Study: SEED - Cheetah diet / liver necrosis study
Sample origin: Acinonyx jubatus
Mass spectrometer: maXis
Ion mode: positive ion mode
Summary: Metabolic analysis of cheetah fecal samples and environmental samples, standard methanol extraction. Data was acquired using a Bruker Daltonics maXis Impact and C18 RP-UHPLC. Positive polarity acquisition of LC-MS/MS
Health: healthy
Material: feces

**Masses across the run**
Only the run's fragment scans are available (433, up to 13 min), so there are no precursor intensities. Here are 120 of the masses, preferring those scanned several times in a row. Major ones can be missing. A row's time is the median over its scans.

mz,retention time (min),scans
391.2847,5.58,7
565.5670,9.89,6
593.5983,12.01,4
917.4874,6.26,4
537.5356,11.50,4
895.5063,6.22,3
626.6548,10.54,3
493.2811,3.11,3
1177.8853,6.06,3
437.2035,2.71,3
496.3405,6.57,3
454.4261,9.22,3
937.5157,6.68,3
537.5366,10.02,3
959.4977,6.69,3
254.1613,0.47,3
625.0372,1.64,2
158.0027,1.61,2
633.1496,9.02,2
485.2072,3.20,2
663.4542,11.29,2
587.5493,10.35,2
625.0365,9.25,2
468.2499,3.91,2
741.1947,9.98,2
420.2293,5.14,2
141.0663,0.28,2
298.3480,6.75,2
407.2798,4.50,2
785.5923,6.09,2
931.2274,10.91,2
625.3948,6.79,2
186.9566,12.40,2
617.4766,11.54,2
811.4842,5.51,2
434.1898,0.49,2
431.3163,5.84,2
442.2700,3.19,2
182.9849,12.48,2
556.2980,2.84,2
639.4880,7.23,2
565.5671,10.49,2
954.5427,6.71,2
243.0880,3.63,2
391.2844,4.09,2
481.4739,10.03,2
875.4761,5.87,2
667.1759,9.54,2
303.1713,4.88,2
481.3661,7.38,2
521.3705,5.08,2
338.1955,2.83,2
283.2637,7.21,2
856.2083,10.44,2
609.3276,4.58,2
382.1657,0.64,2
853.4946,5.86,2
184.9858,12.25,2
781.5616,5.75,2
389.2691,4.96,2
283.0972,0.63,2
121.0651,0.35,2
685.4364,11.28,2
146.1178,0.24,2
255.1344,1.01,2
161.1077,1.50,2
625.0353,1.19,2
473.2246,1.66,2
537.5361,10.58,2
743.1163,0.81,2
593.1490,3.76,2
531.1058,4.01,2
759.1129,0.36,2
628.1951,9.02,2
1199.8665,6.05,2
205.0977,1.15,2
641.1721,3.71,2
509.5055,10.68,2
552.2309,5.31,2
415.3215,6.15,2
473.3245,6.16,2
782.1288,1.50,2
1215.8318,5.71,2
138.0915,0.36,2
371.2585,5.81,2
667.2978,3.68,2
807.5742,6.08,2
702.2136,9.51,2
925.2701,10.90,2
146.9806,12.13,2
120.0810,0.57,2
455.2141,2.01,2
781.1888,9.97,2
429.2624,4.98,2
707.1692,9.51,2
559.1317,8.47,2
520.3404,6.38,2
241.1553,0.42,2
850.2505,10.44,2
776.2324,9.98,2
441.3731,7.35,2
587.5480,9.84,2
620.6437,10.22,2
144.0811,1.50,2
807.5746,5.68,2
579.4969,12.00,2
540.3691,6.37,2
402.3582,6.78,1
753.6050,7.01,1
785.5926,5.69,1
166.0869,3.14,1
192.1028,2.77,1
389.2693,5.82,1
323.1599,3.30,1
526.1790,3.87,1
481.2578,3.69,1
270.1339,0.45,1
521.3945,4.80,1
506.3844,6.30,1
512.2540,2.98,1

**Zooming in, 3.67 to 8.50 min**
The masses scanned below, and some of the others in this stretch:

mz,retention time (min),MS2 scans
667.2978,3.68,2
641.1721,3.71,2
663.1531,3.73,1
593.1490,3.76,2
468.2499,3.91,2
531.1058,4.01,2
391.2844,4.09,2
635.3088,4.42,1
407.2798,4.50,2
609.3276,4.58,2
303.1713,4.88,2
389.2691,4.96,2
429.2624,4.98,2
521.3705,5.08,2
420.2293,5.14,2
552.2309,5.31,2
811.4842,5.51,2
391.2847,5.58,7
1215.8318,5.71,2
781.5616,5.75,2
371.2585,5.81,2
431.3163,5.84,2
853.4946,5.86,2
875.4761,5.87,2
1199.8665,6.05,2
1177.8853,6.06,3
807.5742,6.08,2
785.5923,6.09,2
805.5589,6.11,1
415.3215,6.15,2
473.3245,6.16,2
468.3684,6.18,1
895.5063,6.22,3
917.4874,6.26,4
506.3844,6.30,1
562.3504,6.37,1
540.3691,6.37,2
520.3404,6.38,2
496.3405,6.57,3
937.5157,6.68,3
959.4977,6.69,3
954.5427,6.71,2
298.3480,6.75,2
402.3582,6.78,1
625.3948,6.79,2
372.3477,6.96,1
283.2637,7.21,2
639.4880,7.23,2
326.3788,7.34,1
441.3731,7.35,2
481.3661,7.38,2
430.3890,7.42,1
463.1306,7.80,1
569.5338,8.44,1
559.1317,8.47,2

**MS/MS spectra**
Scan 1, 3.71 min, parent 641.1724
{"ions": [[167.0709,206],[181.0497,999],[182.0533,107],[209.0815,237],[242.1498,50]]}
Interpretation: Ion C28H33O17+, likely [M+H]+ of C28H32O17; structure open. This ion alone may not settle the call. Estimated probability 0.90.
Fragment ions: 209.0815 C11H13O4+; 181.0497 C9H9O4+; 167.0709 C9H11O3+

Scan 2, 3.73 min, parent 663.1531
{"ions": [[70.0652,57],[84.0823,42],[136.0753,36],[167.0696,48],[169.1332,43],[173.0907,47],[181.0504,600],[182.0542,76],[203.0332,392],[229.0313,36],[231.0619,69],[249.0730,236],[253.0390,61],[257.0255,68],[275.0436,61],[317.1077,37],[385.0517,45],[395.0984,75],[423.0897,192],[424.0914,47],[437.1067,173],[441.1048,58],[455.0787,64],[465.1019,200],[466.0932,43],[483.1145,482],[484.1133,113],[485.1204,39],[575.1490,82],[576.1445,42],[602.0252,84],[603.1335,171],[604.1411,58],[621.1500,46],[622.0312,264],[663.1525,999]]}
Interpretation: Comes out with scan 1, and together they fit one molecule, C28H32O17, as [M+H]+ there and [M+Na]+ here. The ion is then C28H32NaO17+.
Fragment ions: 663.1525 precursor; 603.1335 C26H28NaO15+ (loss of C2H4O2); 483.1145 C21H23O13+; 441.1048 C19H21O12+; 437.1067 C18H22NaO11+; 423.0897 C17H20NaO11+; 395.0984 C18H19O10+; 317.1077 C10H21O11+; 249.0730 C11H14NaO5+; 181.0504 C9H9O4+

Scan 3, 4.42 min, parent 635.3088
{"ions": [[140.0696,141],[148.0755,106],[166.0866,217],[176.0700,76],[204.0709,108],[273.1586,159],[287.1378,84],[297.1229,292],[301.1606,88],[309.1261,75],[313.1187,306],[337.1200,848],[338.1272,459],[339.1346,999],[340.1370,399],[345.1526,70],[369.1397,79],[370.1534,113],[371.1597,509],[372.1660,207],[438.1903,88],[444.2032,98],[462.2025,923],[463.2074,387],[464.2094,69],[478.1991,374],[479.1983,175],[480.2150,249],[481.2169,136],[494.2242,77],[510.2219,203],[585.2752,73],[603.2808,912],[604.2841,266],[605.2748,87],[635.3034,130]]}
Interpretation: Ion C34H43N4O8+, likely [M+H]+ of C34H42N4O8; structure open. Estimated probability 0.95. Likely class: Tetrapyrroles and derivatives.
Fragment ions: 635.3034 precursor; 603.2808 C33H39N4O7+ (loss of CH4O); 480.2150 C26H30N3O6+; 478.1991 C26H28N3O6+; 462.2025 C26H28N3O5+; 444.2032 C24H30NO7+; 371.1597 C20H23N2O5+; 370.1534 C20H22N2O5+•; 339.1346 C19H19N2O4+; 338.1272 C19H18N2O4+•; 337.1200 C19H17N2O4+; 313.1187 C17H17N2O4+; 297.1229 C17H17N2O3+; 166.0866 C9H12NO2+; 148.0755 C9H10NO+; 140.0696 C5H8N4O+•
Structure candidates for C34H42N4O8 [M+H]+, most likely first: CCC1=C(C)C(Cc2[nH]c(C3c4[nH]c(CC5NC(=O)C(C)=C5CCO)c(C)c4C(=O)C3C(=O)OC)c(CCC(=O)O)c2C)NC1=O (in silico) 21%; not listed 79%

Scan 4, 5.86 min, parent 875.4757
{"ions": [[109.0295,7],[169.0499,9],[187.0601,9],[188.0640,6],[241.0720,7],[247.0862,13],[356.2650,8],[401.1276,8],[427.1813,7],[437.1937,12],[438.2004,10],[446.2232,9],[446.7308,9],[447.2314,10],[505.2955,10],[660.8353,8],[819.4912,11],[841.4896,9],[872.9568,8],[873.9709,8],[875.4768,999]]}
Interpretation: Ion C45H72NaO15+, likely [M+Na]+ of C45H72O15; structure open. This ion alone may not settle the call. Estimated probability 0.87.
Fragment ions: 875.4768 precursor; 505.2955 C30H42NaO5+; 437.1937 C24H30NaO6+; 401.1276 C12H26NaO13+; 241.0720 C11H13O6+; 187.0601 C8H11O5+; 169.0499 C8H9O4+; 109.0295 C6H5O2+

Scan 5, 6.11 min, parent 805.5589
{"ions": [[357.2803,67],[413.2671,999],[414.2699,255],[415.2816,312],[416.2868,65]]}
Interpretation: [M+Na]+ of C48H78O8; a weak lead is CC(CCC(=O)O)C1CCC2C3C(O)CC4CC(OC(=O)CCC(C)C5CCC6C7C(O)CC8CC(O)CCC8(C)C7CC(O)C56C)CCC4(C)C3CCC12C or something close to it. This ion alone may not settle the call. Estimated probability 0.50.
Fragment ions: 415.2816 C24H40NaO4+; 413.2671 C24H38NaO4+; 357.2803 C24H37O2+

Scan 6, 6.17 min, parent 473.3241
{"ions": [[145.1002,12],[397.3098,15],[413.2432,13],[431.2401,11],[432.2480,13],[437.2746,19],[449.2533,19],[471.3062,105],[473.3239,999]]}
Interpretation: Tentative composition C27H46NaO5+. This scan alone may not settle the call.

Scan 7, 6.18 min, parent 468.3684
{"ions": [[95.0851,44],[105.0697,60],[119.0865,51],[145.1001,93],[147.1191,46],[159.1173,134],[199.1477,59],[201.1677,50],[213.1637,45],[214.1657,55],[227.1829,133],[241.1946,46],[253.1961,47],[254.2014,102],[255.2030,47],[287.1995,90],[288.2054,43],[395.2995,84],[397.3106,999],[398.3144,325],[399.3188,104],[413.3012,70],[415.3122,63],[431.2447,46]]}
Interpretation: trihydroxycholestanoic acid, CC(CCCC(C)C1CCC2C3C(O)CC4CC(O)CCC4(C)C3CC(O)C12C)C(=O)O or a close isomer (C27H46O5, [M+NH4]+). Estimated probability 0.90. Likely class: Steroids and steroid derivatives.
Fragment ions: 397.3106 C27H41O2+; 253.1961 C19H25+; 241.1946 C18H25+; 213.1637 C16H21+; 199.1477 C15H19+; 159.1173 C12H15+; 119.0865 C9H11+; 105.0697 C8H9+; 95.0851 C7H11+
Structure candidates for C27H46O5 [M+NH4]+, most likely first: trihydroxycholestanoic acid, CC(CCCC(C)C1CCC2C3C(O)CC4CC(O)CCC4(C)C3CC(O)C12C)C(=O)O 11%; CCCC1C(O)C2C(CC(O)C3(C)C(C(C)CCC(=O)O)CCC23)C2(C)CCC(O)CC12 5%; 1beta,3alpha,7alpha-trihydroxy-5beta-cholestan-26-oic acid, CC(CCCC(C)C1CCC2C3C(O)CC4CC(O)CC(O)C4(C)C3CCC12C)C(=O)O 4%; CC(CCCC(C)C1C(O)CC2C3C(O)CC4CC(O)CCC4(C)C3CCC21C)C(=O)O 4%; not listed 76%

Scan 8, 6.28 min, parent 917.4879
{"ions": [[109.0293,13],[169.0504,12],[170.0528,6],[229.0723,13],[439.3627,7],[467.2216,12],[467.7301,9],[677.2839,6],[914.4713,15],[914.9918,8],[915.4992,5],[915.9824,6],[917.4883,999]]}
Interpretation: Ion C47H74NaO16+, likely [M+Na]+ of C47H74O16; structure open. This ion alone may not settle the call. Estimated probability 0.75.
Fragment ions: 917.4883 precursor; 677.2839 C34H45O14+; 229.0723 C10H13O6+; 169.0504 C8H9O4+; 109.0293 C6H5O2+

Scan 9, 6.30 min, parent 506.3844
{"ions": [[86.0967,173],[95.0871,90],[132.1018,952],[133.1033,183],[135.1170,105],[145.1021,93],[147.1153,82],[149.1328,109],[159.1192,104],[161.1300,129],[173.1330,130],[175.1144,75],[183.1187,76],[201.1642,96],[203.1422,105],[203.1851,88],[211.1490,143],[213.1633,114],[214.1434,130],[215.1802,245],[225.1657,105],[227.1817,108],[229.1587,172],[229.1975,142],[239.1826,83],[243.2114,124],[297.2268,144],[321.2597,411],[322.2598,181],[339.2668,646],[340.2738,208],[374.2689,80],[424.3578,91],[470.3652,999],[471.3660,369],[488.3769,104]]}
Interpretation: Likely leucinodeoxycholic acid, CC(C)CC(NC(=O)CCC(C)C1CCC2C3CCC4CC(O)CCC4(C)C3CC(O)C12C)C(=O)O or a close isomer (C30H51NO5, [M+H]+). Estimated probability 0.74. Likely class: Steroids and steroid derivatives.
Fragment ions: 488.3769 C30H50NO4+ (loss of H2O); 470.3652 C30H48NO3+ (loss of 2 H2O); 424.3578 C29H46NO+; 374.2689 C23H36NO3+; 322.2598 C16H36NO5+; 243.2114 C18H27+; 229.1587 C16H21O+; 215.1802 C16H23+; 214.1434 C11H20NO3+; 211.1490 C16H19+; 201.1642 C15H21+; 173.1330 C13H17+; 149.1328 C11H17+; 145.1021 C11H13+; 135.1170 C10H15+; 132.1018 C6H14NO2+; 86.0967 C5H12N+

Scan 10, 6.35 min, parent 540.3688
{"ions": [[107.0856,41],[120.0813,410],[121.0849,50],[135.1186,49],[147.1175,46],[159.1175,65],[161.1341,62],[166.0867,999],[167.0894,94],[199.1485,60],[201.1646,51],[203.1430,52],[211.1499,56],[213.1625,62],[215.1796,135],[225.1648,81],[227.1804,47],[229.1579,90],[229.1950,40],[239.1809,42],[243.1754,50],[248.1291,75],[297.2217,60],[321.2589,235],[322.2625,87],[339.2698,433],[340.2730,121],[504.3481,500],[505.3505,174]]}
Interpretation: Phe-DCA, C33H49NO5, [M+H]+, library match (level 2). SMILES C1CC(O)CC2CCC3C(CC(O)C4(C)C(C(C)CCC(=O)NC(Cc5ccccc5)C(=O)O)CCC34)C12C Could also be Phenylalanine conjugated chenodeoxycholic acid (CC(CCC(=O)NC(Cc1ccccc1)C(=O)O)C1CCC2C3C(O)CC4CC(O)CCC4(C)C3CCC12C).
Fragment ions: 504.3481 C33H46NO3+ (loss of 2 H2O); 339.2698 C24H35O+; 321.2589 C24H33+; 297.2217 C21H29O+; 248.1291 C14H18NO3+; 243.1754 C17H23O+; 239.1809 C18H23+; 229.1950 C17H25+; 227.1804 C17H23+; 225.1648 C17H21+; 215.1796 C16H23+; 203.1430 C14H19O+; 201.1646 C15H21+; 199.1485 C15H19+; 166.0867 C9H12NO2+; 159.1175 C12H15+; 147.1175 C11H15+; 120.0813 C8H10N+; 107.0856 C8H11+

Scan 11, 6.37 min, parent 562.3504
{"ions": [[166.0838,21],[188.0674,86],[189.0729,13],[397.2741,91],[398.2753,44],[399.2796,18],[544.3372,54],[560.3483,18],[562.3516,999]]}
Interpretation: Elutes with scan 10, and together they fit one molecule, C33H49NO5, as [M+H]+ there and [M+Na]+ here. From this scan alone: Likely Phenylalanine conjugated chenodeoxycholic acid, CC(CCC(=O)NC(Cc1ccccc1)C(=O)O)C1CCC2C3C(O)CC4CC(O)CCC4(C)C3CCC12C or a close isomer (C33H49NO5, [M+Na]+). This scan alone may not settle the call. Estimated probability 0.76.
Fragment ions: 166.0838 C7H13NNaO2+

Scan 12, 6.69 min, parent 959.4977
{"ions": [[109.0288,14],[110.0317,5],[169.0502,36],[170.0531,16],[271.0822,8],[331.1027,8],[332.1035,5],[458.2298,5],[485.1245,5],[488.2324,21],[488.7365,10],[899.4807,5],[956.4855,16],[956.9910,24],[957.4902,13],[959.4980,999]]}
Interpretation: Ion C49H76NaO17+, likely [M+Na]+ of C49H76O17; structure open. Estimated probability 0.82. Likely class: Prenol lipids. This ion alone may not settle the call.
Fragment ions: 959.4980 precursor; 485.1245 C28H21O8+; 332.1035 C19H17NaO4+•; 331.1027 C14H19O9+; 271.0822 C12H15O7+; 169.0502 C8H9O4+; 109.0288 C6H5O2+

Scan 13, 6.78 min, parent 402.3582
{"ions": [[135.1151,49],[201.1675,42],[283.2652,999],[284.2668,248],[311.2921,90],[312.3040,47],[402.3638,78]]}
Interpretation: Ion formula C23H48NO4+; adduct and structure open. This scan alone may not settle the call. Estimated probability 0.91.
Fragment ions: 283.2652 C18H35O2+

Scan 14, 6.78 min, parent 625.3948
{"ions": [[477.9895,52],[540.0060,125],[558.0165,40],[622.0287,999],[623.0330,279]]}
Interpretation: Tentative composition C34H57O10+. This spectrum alone may not be enough to confirm it. Much of the strong signal is not assigned to this ion.

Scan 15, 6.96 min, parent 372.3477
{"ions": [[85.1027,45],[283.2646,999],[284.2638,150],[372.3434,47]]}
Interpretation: Likely 2-hexadecanoyloxyethyl-(2-hydroxyethyl)-dimethylazanium, CCCCCCCCCCCCCCCC(=O)OCC[N+](C)(C)CCO or a close isomer (C22H46NO3, [M]+). Estimated probability 0.72.
Fragment ions: 283.2646 C18H35O2+ (loss of C4H11NO)

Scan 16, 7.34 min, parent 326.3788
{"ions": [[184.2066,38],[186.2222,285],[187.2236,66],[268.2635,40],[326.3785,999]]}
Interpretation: Ion formula C22H48N+; adduct and structure open. Estimated probability 1.00. Likely class: Organonitrogen compounds.
Fragment ions: 326.3785 precursor; 186.2222 C12H28N+; 184.2066 C12H26N+

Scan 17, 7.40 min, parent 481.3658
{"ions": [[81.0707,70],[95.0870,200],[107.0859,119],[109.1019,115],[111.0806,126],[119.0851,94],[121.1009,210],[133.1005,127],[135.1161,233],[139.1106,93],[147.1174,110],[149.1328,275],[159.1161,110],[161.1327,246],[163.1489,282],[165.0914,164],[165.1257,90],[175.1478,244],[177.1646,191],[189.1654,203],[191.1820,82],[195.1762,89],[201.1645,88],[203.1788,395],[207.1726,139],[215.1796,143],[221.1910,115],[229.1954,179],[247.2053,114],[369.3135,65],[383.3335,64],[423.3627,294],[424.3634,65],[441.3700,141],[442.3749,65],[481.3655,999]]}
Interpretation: Ion C30H50NaO3+, likely [M+Na]+ of C30H50O3; structure open. Estimated probability 0.86.
Fragment ions: 481.3655 precursor; 383.3335 C27H43O+ (loss of C3H7NaO2); 369.3135 C24H42NaO+; 247.2053 C17H27O+; 229.1954 C17H25+; 221.1910 C15H25O+; 215.1796 C16H23+; 207.1726 C12H24NaO+; 201.1645 C15H21+; 177.1646 C13H21+; 175.1478 C13H19+; 165.1257 C9H18NaO+; 165.0914 C10H13O2+; 163.1489 C12H19+; 161.1327 C12H17+; 149.1328 C11H17+; 147.1174 C11H15+; 139.1106 C7H16NaO+; 121.1009 C9H13+; 119.0851 C9H11+; 111.0806 C7H11O+; 109.1019 C8H13+; 107.0859 C8H11+; 81.0707 C6H9+

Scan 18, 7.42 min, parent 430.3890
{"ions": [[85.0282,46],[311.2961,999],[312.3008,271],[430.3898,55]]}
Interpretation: Tentative composition C25H52NO4+. Estimated probability 0.87.
Fragment ions: 430.3898 precursor; 311.2961 C20H39O2+; 85.0282 C4H5O2+
Structure candidates for C25H52NO4 [M]+, most likely first: bis(2-hydroxyethyl)-methyl-(2-octadecanoyloxyethyl)azanium, CCCCCCCCCCCCCCCCCC(=O)OCC[N+](C)(CCO)CCO 45%; not listed 55%

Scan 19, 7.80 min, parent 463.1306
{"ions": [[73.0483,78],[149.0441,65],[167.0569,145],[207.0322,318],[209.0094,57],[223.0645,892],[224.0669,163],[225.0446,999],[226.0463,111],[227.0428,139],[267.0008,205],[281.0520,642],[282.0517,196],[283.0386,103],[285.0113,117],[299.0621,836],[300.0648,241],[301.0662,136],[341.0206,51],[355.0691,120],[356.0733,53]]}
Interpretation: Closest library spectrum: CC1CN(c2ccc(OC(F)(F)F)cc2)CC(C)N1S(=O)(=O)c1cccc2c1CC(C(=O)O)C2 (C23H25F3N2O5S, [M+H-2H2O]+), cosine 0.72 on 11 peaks; too weak to name it. No confident formula. By mass alone: 167.0569 C6H7N4O2+.

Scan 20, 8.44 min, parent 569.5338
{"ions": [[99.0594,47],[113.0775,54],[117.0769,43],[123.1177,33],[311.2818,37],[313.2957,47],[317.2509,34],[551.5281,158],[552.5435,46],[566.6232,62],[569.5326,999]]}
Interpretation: Reads as inorganic or metal-containing ion. This scan alone may not settle the call. Estimated probability 0.78.

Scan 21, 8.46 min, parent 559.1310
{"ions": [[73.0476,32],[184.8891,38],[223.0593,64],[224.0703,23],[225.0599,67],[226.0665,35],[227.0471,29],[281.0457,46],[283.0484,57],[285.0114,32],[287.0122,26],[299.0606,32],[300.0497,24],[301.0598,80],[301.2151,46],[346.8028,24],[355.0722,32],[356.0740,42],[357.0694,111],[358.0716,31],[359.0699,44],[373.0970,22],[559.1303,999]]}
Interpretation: Reads as siloxane background ion. This scan alone may not settle the call. Estimated probability 0.93.

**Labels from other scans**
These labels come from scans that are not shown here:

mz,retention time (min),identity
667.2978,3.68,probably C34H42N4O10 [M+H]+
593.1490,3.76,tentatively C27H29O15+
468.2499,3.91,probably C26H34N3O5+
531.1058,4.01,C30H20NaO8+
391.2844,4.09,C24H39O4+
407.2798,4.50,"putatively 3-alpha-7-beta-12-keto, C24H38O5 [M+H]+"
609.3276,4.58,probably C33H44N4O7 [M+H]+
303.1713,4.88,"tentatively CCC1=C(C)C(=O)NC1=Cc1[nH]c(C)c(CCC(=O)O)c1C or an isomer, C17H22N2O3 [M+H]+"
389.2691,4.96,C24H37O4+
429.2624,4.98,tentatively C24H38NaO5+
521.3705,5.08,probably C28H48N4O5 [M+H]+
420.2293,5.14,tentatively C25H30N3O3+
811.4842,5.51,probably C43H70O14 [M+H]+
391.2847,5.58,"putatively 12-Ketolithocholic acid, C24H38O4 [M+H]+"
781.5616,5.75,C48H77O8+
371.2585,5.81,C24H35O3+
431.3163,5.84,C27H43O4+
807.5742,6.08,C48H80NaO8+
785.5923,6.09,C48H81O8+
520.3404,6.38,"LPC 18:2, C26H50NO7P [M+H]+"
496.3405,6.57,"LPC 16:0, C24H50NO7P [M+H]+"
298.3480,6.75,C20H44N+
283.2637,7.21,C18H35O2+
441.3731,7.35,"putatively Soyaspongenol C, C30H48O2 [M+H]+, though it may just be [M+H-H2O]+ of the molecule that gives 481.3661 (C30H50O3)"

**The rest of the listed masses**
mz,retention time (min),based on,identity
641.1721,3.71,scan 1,probably C28H32O17 [M+H]+
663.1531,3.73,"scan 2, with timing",probably [M+Na]+ of the molecule that gives 641.1721 (C28H32O17)
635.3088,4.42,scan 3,probably C34H42N4O8 [M+H]+
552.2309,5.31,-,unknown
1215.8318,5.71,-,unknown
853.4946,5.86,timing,probably [M+H]+ of the molecule that gives 875.4761 (C45H72O15)
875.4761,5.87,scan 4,probably C45H72O15 [M+Na]+
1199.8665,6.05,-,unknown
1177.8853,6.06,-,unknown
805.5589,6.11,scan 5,"tentatively CC(CCC(=O)O)C1CCC2C3C(O)CC4CC(OC(=O)CCC(C)C5CCC6C7C(O)CC8CC(O)CCC8(C)C7CC(O)C56C)CCC4(C)C3CCC12C or an isomer, C48H78O8 [M+Na]+"
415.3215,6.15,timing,probably [M+H-2H2O]+ of the molecule that gives 468.3684 (trihydroxycholestanoic acid or an isomer)
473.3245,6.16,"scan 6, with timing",probably [M+Na]+ of the molecule that gives 468.3684 (trihydroxycholestanoic acid or an isomer)
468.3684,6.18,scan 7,"trihydroxycholestanoic acid or an isomer, C27H46O5 [M+NH4]+"
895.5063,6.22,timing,probably [M+H]+ of the molecule that gives 917.4874 (C47H74O16)
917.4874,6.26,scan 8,probably C47H74O16 [M+Na]+
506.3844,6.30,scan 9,"likely leucinodeoxycholic acid or an isomer, C30H51NO5 [M+H]+"
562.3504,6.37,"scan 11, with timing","likely Phenylalanine conjugated chenodeoxycholic acid or an isomer, C33H49NO5 [M+Na]+, though it may just be [M+Na]+ of the molecule that gives 540.3691 (putatively Phe-DCA or an isomer)"
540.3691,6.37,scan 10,"putatively Phe-DCA or an isomer, C33H49NO5 [M+H]+"
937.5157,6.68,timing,probably [M+H]+ of the molecule that gives 959.4977 (C49H76O17)
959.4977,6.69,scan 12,probably C49H76O17 [M+Na]+
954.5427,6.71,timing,probably [M+NH4]+ of the molecule that gives 959.4977 (C49H76O17)
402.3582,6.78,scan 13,probably C23H48NO4+
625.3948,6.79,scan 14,tentatively C34H57O10+ (the spectrum may be mixed)
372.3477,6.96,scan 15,"likely 2-hexadecanoyloxyethyl-(2-hydroxyethyl)-dimethylazanium or an isomer, C22H46NO3 [M]+"
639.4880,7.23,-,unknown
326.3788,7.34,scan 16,C22H48N+
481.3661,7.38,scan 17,probably C30H50O3 [M+Na]+
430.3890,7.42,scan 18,tentatively C25H52NO4+
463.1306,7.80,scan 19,unknown
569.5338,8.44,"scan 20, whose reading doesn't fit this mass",unknown
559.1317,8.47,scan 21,probably a siloxane background ion

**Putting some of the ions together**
- At 3.71 min, 2 masses probably come from one molecule, C28H32O17: 641.1721 [M+H]+ and 663.1531 [M+Na]+.
- At 5.87 min, 2 masses probably come from one molecule, C45H72O15: 875.4761 [M+Na]+ and 853.4946 [M+H]+.
- At 6.18 min, 3 masses probably come from one molecule, trihydroxycholestanoic acid or an isomer (C27H46O5): 468.3684 [M+NH4]+, 473.3245 [M+Na]+ and 415.3215 [M+H-2H2O]+.
- At 6.26 min, 2 masses probably come from one molecule, C47H74O16: 917.4874 [M+Na]+ and 895.5063 [M+H]+.
- At 6.69 min, 3 masses probably come from one molecule, C49H76O17: 959.4977 [M+Na]+, 937.5157 [M+H]+ and 954.5427 [M+NH4]+.